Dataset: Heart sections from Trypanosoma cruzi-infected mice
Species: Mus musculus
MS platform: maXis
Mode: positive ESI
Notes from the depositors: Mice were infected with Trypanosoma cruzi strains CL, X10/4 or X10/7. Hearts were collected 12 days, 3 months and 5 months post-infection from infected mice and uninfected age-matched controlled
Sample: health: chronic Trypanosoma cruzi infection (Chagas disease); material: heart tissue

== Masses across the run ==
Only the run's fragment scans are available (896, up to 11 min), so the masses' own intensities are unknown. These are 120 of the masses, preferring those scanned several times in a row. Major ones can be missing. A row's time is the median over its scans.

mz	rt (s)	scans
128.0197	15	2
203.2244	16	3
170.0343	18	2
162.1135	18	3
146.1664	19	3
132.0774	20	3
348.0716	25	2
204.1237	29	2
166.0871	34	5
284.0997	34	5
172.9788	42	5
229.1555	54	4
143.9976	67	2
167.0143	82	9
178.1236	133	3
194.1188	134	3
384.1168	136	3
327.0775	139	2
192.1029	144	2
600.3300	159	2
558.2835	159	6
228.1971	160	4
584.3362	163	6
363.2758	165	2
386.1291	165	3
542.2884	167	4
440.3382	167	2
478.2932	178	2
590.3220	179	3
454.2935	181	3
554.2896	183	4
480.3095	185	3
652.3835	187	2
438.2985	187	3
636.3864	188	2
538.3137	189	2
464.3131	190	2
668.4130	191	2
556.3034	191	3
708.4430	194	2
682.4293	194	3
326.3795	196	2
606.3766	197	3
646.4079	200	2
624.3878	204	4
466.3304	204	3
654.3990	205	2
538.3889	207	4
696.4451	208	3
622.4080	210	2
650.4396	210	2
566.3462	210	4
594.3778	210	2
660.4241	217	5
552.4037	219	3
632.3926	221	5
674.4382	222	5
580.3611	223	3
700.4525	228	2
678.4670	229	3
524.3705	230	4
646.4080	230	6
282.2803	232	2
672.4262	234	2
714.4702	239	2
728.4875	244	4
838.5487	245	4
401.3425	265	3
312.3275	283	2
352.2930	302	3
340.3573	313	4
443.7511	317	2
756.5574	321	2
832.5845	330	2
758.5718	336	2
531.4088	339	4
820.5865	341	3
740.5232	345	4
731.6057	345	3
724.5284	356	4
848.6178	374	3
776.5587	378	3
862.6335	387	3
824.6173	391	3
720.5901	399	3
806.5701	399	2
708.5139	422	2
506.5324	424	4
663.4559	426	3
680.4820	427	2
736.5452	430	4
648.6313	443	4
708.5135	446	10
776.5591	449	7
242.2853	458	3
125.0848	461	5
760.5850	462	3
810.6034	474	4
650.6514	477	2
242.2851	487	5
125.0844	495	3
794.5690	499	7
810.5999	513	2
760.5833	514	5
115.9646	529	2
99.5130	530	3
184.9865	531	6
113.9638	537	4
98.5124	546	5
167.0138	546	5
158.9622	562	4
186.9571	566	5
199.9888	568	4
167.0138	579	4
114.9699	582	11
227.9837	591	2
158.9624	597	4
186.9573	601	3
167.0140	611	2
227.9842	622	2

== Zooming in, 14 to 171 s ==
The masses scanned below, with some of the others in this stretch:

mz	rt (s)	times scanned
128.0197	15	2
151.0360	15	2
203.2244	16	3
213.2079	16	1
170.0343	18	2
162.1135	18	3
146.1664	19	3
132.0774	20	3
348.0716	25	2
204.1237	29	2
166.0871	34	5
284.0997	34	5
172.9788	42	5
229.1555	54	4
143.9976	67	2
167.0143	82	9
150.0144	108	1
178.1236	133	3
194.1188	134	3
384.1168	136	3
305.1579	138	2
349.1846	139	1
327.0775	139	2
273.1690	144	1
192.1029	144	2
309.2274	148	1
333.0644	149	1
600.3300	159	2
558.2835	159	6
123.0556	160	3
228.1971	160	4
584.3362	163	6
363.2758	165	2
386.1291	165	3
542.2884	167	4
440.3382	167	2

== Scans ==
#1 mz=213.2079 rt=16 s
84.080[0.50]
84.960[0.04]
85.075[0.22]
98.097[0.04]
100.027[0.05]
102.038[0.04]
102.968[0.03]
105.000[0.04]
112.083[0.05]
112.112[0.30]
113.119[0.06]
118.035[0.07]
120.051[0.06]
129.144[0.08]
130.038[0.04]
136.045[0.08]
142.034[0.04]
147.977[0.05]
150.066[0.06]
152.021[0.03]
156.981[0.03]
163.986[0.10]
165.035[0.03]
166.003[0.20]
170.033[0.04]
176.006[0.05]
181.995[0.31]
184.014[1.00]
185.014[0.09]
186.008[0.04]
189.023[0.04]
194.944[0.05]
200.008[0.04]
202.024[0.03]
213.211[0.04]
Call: By mass alone: 112.112 C7H14N+, 85.075 C4H9N2+, 84.080 C5H10N+.

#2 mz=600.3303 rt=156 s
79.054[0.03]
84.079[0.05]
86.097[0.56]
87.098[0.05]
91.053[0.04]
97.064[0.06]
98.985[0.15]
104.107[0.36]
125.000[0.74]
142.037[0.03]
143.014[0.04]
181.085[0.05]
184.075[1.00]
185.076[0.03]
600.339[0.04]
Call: Likely formula C30H50NO9P ([M+H]+, ion C30H51NO9P+). (p = 0.70). Class: Glycerophospholipids.
Fragment ions:
  181.085 = C10H13O3+
  104.107 = C5H14NO+
  98.985 = H4O4P+
  97.064 = C6H9O+
  86.097 = C5H12N+

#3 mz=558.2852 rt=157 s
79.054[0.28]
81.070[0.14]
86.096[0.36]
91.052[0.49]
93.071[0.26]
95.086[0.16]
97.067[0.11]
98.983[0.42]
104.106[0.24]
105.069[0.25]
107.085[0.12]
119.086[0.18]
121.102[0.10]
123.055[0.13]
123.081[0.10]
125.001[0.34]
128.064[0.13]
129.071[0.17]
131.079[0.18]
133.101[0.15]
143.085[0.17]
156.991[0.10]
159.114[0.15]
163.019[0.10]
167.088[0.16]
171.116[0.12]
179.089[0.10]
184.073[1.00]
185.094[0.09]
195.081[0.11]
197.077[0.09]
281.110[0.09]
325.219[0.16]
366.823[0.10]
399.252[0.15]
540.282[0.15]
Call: By mass alone: 104.106 C5H14NO+, 93.071 C7H9+, 86.096 C5H12N+, 81.070 C6H9+.

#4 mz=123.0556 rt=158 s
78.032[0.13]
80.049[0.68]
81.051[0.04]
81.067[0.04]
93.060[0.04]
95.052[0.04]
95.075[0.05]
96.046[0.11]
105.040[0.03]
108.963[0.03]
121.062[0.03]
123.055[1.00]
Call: Likely Nicotinamide, NC(=O)c1cccnc1 (C6H6N2O, [M+H]+). (p = 0.89). Class: Pyridines and derivatives. This scan alone may not settle the call.
Candidates for C6H6N2O [M+H]+, with the chance of each:
  Nicotinamide, NC(=O)c1cccnc1: 89%
  other: 11%
Fragment ions:
  123.055 = precursor
  96.046 = C5H6NO+ (HCN lost)
  80.049 = C5H6N+ (HNCO lost)
  78.032 = C5H4N+ (CH3NO lost)

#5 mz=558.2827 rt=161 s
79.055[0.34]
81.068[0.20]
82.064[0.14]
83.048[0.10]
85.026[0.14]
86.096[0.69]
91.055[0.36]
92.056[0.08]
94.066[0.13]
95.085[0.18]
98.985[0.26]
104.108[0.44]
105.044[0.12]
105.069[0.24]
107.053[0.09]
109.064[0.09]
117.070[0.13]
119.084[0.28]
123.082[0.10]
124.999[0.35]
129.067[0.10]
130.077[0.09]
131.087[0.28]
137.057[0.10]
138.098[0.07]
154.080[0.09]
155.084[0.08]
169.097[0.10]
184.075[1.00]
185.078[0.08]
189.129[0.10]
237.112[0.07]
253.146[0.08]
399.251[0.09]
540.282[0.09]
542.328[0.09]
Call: By mass alone: 123.082 C8H11O+, 104.108 C5H14NO+, 94.066 C6H8N+, 86.096 C5H12N+.

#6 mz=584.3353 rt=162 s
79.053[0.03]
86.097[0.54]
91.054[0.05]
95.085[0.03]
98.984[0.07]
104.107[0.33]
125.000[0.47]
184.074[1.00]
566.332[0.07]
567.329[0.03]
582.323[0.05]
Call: Tentatively the lipid LPC 22:6;O (C30H50NO8P, [M+H]+). (p = 0.57).
Fragment ions:
  104.107 = C5H14NO+
  98.984 = H4O4P+
  91.054 = C7H7+
  86.097 = C5H12N+

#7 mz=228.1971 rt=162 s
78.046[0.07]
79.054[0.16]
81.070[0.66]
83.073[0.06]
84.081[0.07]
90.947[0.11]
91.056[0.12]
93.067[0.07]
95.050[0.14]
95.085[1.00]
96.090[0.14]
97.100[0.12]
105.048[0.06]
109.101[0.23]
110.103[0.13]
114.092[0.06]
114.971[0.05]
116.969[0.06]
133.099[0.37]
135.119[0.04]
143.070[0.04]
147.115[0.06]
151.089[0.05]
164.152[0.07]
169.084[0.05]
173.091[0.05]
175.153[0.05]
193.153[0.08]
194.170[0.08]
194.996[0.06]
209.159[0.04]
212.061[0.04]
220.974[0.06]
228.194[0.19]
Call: Ion formula probably C13H26NO2+. (p = 0.89).
Fragment ions:
  228.194 = precursor
  133.099 = C10H13+
  114.092 = C6H12NO+
  109.101 = C8H13+
  97.100 = C7H13+
  95.085 = C7H11+
  95.050 = C6H7O+
  91.056 = C7H7+
  84.081 = C5H10N+
  81.070 = C6H9+
  79.054 = C6H7+

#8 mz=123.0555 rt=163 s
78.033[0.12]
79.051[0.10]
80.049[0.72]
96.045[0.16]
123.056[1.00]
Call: Likely Nicotinamide, NC(=O)c1cccnc1 (C6H6N2O, [M+H]+). (p = 0.89). Class: Pyridines and derivatives.
Candidates for C6H6N2O [M+H]+, with the chance of each:
  Nicotinamide, NC(=O)c1cccnc1: 89%
  other: 11%
Fragment ions:
  123.056 = precursor
  96.045 = C5H6NO+ (HCN lost)
  80.049 = C5H6N+ (HNCO lost)
  78.033 = C5H4N+ (CH3NO lost)

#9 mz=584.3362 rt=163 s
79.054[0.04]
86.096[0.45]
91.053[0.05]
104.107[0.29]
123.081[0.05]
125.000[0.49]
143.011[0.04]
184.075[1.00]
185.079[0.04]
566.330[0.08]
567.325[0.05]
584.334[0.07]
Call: Tentatively the lipid LPC 22:6;O (C30H50NO8P, [M+H]+). (p = 0.57).
Fragment ions:
  584.334 = precursor
  566.330 = C30H49NO7P+ (H2O lost)
  123.081 = C8H11O+
  104.107 = C5H14NO+
  91.053 = C7H7+
  86.096 = C5H12N+
  79.054 = C6H7+

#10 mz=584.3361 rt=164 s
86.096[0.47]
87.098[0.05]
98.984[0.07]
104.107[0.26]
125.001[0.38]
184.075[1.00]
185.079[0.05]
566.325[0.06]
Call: Tentatively the lipid LPC 22:6;O (C30H50NO8P, [M+H]+). (p = 0.57).
Fragment ions:
  566.325 = C30H49NO7P+ (H2O lost)
  104.107 = C5H14NO+
  98.984 = H4O4P+
  86.096 = C5H12N+

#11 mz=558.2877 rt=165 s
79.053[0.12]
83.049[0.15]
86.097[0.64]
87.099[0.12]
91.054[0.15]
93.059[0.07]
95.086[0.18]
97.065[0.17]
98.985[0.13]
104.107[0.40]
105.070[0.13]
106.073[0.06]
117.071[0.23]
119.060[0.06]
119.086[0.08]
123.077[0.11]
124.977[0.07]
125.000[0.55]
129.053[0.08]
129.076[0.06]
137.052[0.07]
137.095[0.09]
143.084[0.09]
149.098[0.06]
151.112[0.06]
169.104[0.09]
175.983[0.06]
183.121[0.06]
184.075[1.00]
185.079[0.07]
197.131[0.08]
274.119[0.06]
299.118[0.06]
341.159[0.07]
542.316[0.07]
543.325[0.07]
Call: By mass alone: 104.107 C5H14NO+, 86.097 C5H12N+.

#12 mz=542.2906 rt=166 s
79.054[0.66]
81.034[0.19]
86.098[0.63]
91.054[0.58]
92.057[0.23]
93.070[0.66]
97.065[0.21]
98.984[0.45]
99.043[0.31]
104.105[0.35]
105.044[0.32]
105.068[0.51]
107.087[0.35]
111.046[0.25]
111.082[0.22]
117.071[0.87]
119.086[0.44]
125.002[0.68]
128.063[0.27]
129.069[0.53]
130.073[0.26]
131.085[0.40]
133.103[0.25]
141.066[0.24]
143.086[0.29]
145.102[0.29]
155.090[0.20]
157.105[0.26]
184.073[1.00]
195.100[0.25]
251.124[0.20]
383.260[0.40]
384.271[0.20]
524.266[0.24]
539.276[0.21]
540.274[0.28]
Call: By mass alone: 111.082 C7H11O+, 107.087 C8H11+, 86.098 C5H12N+.

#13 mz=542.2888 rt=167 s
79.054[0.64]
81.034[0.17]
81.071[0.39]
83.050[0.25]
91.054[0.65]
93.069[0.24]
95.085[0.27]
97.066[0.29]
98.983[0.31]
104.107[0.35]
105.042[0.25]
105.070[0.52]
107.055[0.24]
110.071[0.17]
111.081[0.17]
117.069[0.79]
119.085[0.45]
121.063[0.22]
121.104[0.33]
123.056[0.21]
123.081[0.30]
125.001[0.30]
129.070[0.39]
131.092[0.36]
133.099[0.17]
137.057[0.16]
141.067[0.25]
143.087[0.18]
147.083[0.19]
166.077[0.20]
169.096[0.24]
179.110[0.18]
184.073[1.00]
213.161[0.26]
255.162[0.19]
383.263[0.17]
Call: By mass alone: 104.107 C5H14NO+, 81.071 C6H9+.

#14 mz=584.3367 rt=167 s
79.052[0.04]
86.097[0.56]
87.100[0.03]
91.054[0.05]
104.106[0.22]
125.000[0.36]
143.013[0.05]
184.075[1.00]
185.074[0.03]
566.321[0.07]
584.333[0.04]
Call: Tentatively the lipid LPC 22:6;O (C30H50NO8P, [M+H]+). (p = 0.57).
Fragment ions:
  584.333 = precursor
  566.321 = C30H49NO7P+ (H2O lost)
  104.106 = C5H14NO+
  91.054 = C7H7+
  86.097 = C5H12N+

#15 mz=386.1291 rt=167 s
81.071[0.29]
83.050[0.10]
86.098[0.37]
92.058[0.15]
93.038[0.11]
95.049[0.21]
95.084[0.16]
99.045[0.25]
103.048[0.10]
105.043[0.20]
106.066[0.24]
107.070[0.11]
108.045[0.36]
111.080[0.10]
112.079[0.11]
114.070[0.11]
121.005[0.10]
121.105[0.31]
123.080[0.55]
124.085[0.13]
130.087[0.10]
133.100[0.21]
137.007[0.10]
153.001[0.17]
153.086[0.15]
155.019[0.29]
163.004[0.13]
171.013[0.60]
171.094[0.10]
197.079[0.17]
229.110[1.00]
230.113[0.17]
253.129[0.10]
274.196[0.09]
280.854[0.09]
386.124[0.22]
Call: Likely formula C18H19N5O3S ([M+H]+, ion C18H20N5O3S+). This scan alone may not settle the call. (p = 0.74).
Candidates for C18H19N5O3S [M+H]+, with the chance of each:
  COc1ccc(C)c(Nc2nccnc2NS(=O)(=O)c2cccc(N)c2)c1: 14%
  Nc1ccc(S(=O)(=O)Nc2nc3ccccc3nc2N2CCOCC2)cc1: 6%
  other: 80%
Fragment ions:
  386.124 = precursor
  171.013 = C7H7O3S+
  155.019 = C4H3N4O3+
  153.001 = C7H5O2S+
  137.007 = C7H5OS+
  133.100 = C10H13+
  130.087 = C6H12NO2+
  123.080 = C8H11O+
  121.005 = C2H5N2O2S+
  111.080 = C7H11O+
  108.045 = C6H6NO+
  106.066 = C7H8N+
  99.045 = C5H7O2+
  95.049 = C6H7O+
  93.038 = C3H9OS+
  86.098 = C5H12N+
  83.050 = C5H7O+
  81.071 = C6H9+

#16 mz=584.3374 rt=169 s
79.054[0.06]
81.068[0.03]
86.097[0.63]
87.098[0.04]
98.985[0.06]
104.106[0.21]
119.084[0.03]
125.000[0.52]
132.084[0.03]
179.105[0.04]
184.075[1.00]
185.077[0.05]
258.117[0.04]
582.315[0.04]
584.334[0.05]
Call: Tentatively the lipid LPC 22:6;O (C30H50NO8P, [M+H]+). (p = 0.57).
Fragment ions:
  584.334 = precursor
  179.105 = C11H15O2+
  104.106 = C5H14NO+
  98.985 = H4O4P+
  86.097 = C5H12N+
  79.054 = C6H7+

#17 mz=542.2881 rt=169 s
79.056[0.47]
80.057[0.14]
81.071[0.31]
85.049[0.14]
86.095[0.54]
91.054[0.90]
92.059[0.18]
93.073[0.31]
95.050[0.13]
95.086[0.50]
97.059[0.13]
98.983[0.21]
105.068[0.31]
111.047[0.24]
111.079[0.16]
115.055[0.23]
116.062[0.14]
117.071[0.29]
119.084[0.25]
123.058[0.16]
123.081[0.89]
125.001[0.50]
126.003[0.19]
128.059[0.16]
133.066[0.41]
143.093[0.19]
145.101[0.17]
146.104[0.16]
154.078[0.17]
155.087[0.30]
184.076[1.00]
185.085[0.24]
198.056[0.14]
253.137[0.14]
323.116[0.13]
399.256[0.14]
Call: By mass alone: 86.095 C5H12N+, 81.071 C6H9+, 79.056 C6H7+.

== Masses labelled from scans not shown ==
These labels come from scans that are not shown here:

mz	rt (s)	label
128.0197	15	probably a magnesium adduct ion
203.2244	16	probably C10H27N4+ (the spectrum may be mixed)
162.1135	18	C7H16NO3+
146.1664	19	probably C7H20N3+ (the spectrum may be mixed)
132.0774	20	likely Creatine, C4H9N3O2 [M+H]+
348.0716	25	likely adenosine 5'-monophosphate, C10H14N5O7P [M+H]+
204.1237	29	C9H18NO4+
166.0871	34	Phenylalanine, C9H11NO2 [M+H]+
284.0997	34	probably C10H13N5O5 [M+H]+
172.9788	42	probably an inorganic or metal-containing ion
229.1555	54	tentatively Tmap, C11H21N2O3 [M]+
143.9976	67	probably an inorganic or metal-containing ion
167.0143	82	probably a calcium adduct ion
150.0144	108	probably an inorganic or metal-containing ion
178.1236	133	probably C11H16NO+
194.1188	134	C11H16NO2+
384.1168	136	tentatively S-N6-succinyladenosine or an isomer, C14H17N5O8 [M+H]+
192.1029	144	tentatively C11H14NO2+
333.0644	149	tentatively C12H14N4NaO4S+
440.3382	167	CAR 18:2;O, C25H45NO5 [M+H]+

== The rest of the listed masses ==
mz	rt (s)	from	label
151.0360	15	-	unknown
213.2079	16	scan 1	unknown
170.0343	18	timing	probably [M+K]+ of the molecule that gives 132.0774 (likely Creatine)
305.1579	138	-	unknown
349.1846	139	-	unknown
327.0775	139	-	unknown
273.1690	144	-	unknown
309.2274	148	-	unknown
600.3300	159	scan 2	probably C30H50NO9P [M+H]+
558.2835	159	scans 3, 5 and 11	unknown
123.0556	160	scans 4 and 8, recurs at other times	likely Nicotinamide, C6H6N2O [M+H]+ (perhaps background, or a peak's tail)
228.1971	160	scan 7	tentatively C13H26NO2+
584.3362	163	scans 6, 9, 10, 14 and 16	tentatively LPC 22:6;O, C30H50NO8P [M+H]+
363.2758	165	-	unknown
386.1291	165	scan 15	probably C18H19N5O3S [M+H]+
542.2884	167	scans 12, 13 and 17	unknown

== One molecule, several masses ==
- At 20 s, 2 masses probably come from one molecule, likely Creatine (C4H9N3O2): 132.0774 [M+H]+ and 170.0343 [M+K]+.